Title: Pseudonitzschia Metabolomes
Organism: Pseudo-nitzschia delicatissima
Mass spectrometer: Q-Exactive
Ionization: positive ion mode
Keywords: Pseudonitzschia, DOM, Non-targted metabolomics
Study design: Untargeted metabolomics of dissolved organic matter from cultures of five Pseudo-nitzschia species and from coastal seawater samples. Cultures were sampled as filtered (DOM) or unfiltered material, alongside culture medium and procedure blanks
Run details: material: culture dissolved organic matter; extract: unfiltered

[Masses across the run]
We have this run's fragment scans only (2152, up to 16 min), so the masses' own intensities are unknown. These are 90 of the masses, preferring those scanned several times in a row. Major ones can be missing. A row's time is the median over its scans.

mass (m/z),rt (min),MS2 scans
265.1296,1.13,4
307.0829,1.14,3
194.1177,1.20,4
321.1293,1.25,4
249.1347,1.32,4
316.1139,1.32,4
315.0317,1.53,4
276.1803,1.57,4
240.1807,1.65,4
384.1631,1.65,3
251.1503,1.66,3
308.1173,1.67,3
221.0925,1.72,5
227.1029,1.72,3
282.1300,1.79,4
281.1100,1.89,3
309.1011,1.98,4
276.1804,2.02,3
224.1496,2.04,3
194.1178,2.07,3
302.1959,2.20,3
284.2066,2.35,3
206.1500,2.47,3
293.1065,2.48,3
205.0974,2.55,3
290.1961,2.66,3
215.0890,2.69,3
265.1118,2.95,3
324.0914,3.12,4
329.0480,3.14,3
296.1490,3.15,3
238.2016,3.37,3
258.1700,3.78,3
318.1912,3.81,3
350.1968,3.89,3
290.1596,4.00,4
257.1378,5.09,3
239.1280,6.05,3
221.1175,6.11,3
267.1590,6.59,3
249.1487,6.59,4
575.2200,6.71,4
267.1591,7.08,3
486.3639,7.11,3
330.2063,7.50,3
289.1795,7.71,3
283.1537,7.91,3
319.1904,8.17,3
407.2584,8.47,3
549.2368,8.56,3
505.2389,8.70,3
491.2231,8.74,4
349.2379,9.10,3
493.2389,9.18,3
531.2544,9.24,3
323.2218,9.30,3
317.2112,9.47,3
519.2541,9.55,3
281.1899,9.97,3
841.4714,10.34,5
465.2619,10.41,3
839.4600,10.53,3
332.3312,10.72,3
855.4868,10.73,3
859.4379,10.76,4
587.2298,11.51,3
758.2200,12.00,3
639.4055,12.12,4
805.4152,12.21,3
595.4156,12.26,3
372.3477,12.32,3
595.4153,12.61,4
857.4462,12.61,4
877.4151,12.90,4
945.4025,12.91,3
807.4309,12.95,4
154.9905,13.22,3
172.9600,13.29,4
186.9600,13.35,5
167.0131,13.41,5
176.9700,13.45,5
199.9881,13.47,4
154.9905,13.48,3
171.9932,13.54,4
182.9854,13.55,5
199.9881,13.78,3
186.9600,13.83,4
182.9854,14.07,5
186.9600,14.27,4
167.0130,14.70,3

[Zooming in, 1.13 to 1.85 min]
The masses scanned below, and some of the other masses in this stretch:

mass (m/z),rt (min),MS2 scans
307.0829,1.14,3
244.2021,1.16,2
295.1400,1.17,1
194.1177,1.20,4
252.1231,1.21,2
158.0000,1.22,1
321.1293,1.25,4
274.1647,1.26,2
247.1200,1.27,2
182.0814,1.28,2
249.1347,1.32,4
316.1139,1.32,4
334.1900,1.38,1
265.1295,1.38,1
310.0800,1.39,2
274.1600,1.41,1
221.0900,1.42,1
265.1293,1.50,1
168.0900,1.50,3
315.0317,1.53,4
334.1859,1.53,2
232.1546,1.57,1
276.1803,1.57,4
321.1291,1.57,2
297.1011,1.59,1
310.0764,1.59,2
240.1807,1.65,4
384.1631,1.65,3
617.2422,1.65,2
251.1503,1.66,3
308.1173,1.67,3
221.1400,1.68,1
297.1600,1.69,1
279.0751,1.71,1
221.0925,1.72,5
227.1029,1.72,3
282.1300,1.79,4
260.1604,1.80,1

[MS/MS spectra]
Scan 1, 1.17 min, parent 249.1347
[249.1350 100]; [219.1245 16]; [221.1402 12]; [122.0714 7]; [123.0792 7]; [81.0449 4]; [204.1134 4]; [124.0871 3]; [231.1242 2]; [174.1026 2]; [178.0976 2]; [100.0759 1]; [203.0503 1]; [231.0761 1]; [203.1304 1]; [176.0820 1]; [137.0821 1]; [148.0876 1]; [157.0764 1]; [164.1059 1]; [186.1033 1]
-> Best ion formula, uncertain: C12H17N4O2+.
Peak formulas, by exact mass: 249.1350 C12H17N4O2+ precursor; 231.1242 C12H15N4O+; 219.1245 C11H15N4O+; 204.1134 C11H14N3O+; 186.1033 C11H12N3+; 178.0976 C9H12N3O+; 176.0820 C9H10N3O+; 174.1026 C10H12N3+; 157.0764 C10H9N2+; 148.0876 C8H10N3+; 137.0821 C6H9N4+; 124.0871 C6H10N3+; 123.0792 C6H9N3+•; 122.0714 C6H8N3+; 100.0759 C5H10NO+; 81.0449 C4H5N2+

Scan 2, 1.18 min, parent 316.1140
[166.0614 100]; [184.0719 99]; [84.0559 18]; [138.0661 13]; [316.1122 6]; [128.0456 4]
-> Formula C12H17N3O7 ([M+H]+), rings plus double bonds: 6. No structure assigned.
Peak formulas, by exact mass: 316.1122 C12H18N3O7+ precursor; 184.0719 C7H10N3O3+; 166.0614 C7H8N3O2+; 138.0661 C6H8N3O+; 128.0456 C4H6N3O2+; 84.0559 C3H6N3+

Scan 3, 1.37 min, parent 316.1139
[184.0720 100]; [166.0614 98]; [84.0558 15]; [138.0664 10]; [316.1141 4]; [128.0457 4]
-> Level 4: C12H17N3O7 | [M+H]+.
Peak formulas, by exact mass: 316.1141 C12H18N3O7+ precursor; 184.0720 C7H10N3O3+; 166.0614 C7H8N3O2+; 138.0664 C6H8N3O+; 128.0457 C4H6N3O2+; 84.0558 C3H6N3+

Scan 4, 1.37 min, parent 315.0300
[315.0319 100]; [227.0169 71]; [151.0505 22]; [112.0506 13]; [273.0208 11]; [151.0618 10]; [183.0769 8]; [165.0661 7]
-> Fragments with one fitting formula: 112.0506 C4H6N3O+.

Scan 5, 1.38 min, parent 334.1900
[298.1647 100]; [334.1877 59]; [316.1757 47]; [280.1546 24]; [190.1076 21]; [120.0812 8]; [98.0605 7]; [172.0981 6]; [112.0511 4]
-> Fragments with one fitting formula: 120.0812 C8H10N+, 98.0605 C5H8NO+.

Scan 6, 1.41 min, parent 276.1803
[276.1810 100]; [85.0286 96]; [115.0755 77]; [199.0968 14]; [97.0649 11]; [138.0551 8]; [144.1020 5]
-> CAR 6:0;O, C13H25NO5, [M+H]+; acylcarnitine by its class-specific fragments. The places of the oxygens and of any double bond are not determined.
Peak formulas, by exact mass: 276.1810 C13H26NO5+ precursor; 199.0968 C10H15O4+; 144.1020 C7H14NO2+; 138.0551 C7H8NO2+; 115.0755 C6H11O2+; 97.0649 C6H9O+; 85.0286 C4H5O2+

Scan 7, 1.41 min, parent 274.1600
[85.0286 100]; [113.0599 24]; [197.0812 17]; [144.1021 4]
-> Fragments with one fitting formula: 113.0599 C6H9O2+, 85.0286 C4H5O2+.

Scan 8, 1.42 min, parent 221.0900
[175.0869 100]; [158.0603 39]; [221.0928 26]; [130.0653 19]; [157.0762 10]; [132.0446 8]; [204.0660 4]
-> Likely formula C11H12N2O3 ([M+H]+, ion C11H13N2O3+). Likely class: Carboxylic acids and derivatives.
Peak formulas, by exact mass: 221.0928 C11H13N2O3+ precursor; 204.0660 C11H10NO3+; 175.0869 C10H11N2O+; 158.0603 C10H8NO+; 157.0762 C10H9N2+; 132.0446 C8H6NO+; 130.0653 C9H8N+
Candidates, with the chance of each: 10% Oxindolylalanine, NC(CC1C(=O)Nc2ccccc21)C(=O)O as [M+H]+; 6% 2-hydroxy-tryptophan, NC(Cc1c(O)[nH]c2ccccc12)C(=O)O as [M+H]+; 3% NC(Cc1cccc(CC(=O)NO)c1)C(=O)O as [M+H-H2O]+; 81% something else

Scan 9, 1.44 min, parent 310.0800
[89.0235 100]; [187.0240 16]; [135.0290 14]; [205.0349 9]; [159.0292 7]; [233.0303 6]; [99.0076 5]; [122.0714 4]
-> Fragments with one fitting formula: 159.0292 C6H7O5+, 99.0076 C4H3O3+, 89.0235 C3H5O3+. Ranked ion formulas (unconfirmed): C9H17N3O7P+, score 0.38.

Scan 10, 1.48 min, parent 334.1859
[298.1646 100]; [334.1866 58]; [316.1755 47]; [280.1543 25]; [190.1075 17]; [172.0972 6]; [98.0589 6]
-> Likely formula C15H27NO7 ([M+H]+, ion C15H28NO7+).
Peak formulas, by exact mass: 334.1866 C15H28NO7+ precursor; 316.1755 C15H26NO6+; 298.1646 C15H24NO5+; 280.1543 C15H22NO4+; 190.1075 C8H16NO4+; 172.0972 C8H14NO3+

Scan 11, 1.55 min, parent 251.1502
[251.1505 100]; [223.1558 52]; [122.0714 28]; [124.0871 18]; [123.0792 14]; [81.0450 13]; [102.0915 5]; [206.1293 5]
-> Likely formula C12H18N4O2 ([M+H]+, ion C12H19N4O2+). Likely class: Diazines.
Peak formulas, by exact mass: 251.1505 C12H19N4O2+ precursor; 223.1558 C11H19N4O+; 206.1293 C11H16N3O+; 124.0871 C6H10N3+; 123.0792 C6H9N3+•; 122.0714 C6H8N3+; 102.0915 C5H12NO+; 81.0450 C4H5N2+
Candidates for C12H18N4O2 [M+H]+, with the chance of each: 19% CC(=CCCO)N(C=O)Cc1cnc(C)nc1N; 9% CCC(=O)C(C)N(C=O)Cc1cnc(C)nc1N (in silico); 72% something else

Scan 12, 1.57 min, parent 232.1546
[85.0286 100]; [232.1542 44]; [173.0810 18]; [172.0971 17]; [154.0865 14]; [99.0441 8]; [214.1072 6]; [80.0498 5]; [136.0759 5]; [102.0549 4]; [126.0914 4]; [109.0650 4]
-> Lipid: CAR 4:0 (C11H21NO4, [M+H]+).
Peak formulas, by exact mass: 232.1542 C11H22NO4+ precursor; 173.0810 C8H13O4+; 172.0971 C8H14NO3+; 154.0865 C8H12NO2+; 136.0759 C8H10NO+; 126.0914 C7H12NO+; 109.0650 C7H9O+; 102.0549 C4H8NO2+; 99.0441 C5H7O2+; 85.0286 C4H5O2+; 80.0498 C5H6N+

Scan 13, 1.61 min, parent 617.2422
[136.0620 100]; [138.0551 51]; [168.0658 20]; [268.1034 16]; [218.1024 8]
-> Best ion formula, uncertain: C24H37N6O13+. Likely class: Purine nucleosides.
Peak formulas, by exact mass: 218.1024 C9H16NO5+; 168.0658 C8H10NO3+; 138.0551 C7H8NO2+; 136.0620 C5H6N5+

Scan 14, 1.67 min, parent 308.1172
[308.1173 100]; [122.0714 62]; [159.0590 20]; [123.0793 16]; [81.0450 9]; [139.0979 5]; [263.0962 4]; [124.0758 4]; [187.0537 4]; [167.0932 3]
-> Composition C13H18N5O2S+; not identified further.
Peak formulas, by exact mass: 308.1173 C13H18N5O2S+ precursor; 263.0962 C12H15N4OS+; 187.0537 C7H11N2O2S+; 167.0932 C7H11N4O+; 159.0590 C6H11N2OS+; 139.0979 C6H11N4+; 123.0793 C6H9N3+•; 122.0714 C6H8N3+; 81.0450 C4H5N2+

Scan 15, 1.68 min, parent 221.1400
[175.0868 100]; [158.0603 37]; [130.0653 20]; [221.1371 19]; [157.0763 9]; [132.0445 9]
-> Ranked ion formulas (unconfirmed): C11H17N4O+, score 0.85. If C11H17N4O+: peaks explained: 175.0868 C10H11N2O+, 157.0763 C10H9N2+, 132.0445 C8H6NO+, 130.0653 C9H8N+.

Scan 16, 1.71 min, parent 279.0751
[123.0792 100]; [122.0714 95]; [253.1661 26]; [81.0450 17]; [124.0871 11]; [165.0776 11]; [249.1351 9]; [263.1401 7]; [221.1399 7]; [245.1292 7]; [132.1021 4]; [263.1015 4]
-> Fragments with one fitting formula: 124.0871 C6H10N3+, 122.0714 C6H8N3+, 81.0450 C4H5N2+. Ranked ion formulas (unconfirmed): C11H12ClN6O+, score 0.11.

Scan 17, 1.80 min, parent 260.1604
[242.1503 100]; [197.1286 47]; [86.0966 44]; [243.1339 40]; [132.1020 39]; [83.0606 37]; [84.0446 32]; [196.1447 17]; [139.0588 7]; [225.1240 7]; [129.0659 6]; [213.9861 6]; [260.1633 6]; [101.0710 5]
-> Likely formula C11H21N3O4 ([M+H]+, ion C11H22N3O4+). Likely class: Carboxylic acids and derivatives.
Peak formulas, by exact mass: 260.1633 C11H22N3O4+ precursor; 243.1339 C11H19N2O4+; 242.1503 C11H20N3O3+; 225.1240 C11H17N2O3+; 197.1286 C10H17N2O2+; 196.1447 C10H18N3O+; 132.1020 C6H14NO2+; 129.0659 C5H9N2O2+; 101.0710 C4H9N2O+; 86.0966 C5H12N+; 84.0446 C4H6NO+; 83.0606 C4H7N2+
Candidates for C11H21N3O4 [M+H]+, with the chance of each: 10% Gln-Ile, CCC(C)C(NC(=O)C(N)CCC(N)=O)C(=O)O; 6% Gln-Leu, CC(C)CC(NC(=O)C(N)CCC(N)=O)C(=O)O; 84% something else

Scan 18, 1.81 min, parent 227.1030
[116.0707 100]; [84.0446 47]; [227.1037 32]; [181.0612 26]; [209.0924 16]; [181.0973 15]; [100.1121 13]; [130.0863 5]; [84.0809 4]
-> Formula C10H14N2O4, ion [M+H]+. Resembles PyroGlu-Pro (O=C1CCC(C(=O)N2CCCC2C(=O)O)N1) but not peak for peak; possibly an isomer. Class: Carboxylic acids and derivatives.
Peak formulas, by exact mass: 227.1037 C10H15N2O4+ precursor; 209.0924 C10H13N2O3+; 181.0973 C9H13N2O2+; 116.0707 C5H10NO2+; 84.0809 C5H10N+; 84.0446 C4H6NO+

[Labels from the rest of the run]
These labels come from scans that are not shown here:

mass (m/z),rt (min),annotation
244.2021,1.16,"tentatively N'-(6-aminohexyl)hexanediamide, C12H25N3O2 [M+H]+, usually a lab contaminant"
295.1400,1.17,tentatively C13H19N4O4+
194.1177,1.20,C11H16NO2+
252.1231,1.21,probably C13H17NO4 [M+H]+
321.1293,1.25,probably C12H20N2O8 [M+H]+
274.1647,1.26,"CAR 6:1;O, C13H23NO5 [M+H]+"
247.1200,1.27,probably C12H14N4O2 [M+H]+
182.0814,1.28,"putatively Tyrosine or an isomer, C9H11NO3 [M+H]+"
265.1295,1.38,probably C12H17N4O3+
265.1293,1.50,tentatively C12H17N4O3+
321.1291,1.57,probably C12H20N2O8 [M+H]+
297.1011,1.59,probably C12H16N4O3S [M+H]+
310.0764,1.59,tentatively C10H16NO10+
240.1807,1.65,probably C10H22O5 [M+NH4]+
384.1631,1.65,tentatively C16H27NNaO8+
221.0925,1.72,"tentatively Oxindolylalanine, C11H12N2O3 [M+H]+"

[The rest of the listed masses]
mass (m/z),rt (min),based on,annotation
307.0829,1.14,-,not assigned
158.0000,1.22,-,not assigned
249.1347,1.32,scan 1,tentatively C12H17N4O2+
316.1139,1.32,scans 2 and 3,probably C12H17N3O7 [M+H]+
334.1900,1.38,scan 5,not assigned
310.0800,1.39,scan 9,not assigned
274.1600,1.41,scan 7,not assigned
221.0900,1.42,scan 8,probably C11H12N2O3 [M+H]+
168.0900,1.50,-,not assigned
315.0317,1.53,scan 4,not assigned
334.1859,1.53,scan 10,probably C15H27NO7 [M+H]+
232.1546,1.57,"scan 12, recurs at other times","CAR 4:0, C11H21NO4 [M+H]+ (perhaps background, or a peak's tail)"
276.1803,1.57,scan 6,"CAR 6:0;O, C13H25NO5 [M+H]+"
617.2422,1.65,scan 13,tentatively C24H37N6O13+
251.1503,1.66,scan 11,probably C12H18N4O2 [M+H]+
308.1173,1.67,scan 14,C13H18N5O2S+
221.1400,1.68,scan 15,not assigned
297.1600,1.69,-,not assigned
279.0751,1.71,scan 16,not assigned
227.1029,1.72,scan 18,"tentatively PyroGlu-Pro or an isomer, C10H14N2O4 [M+H]+"
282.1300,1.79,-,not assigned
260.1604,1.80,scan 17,probably C11H21N3O4 [M+H]+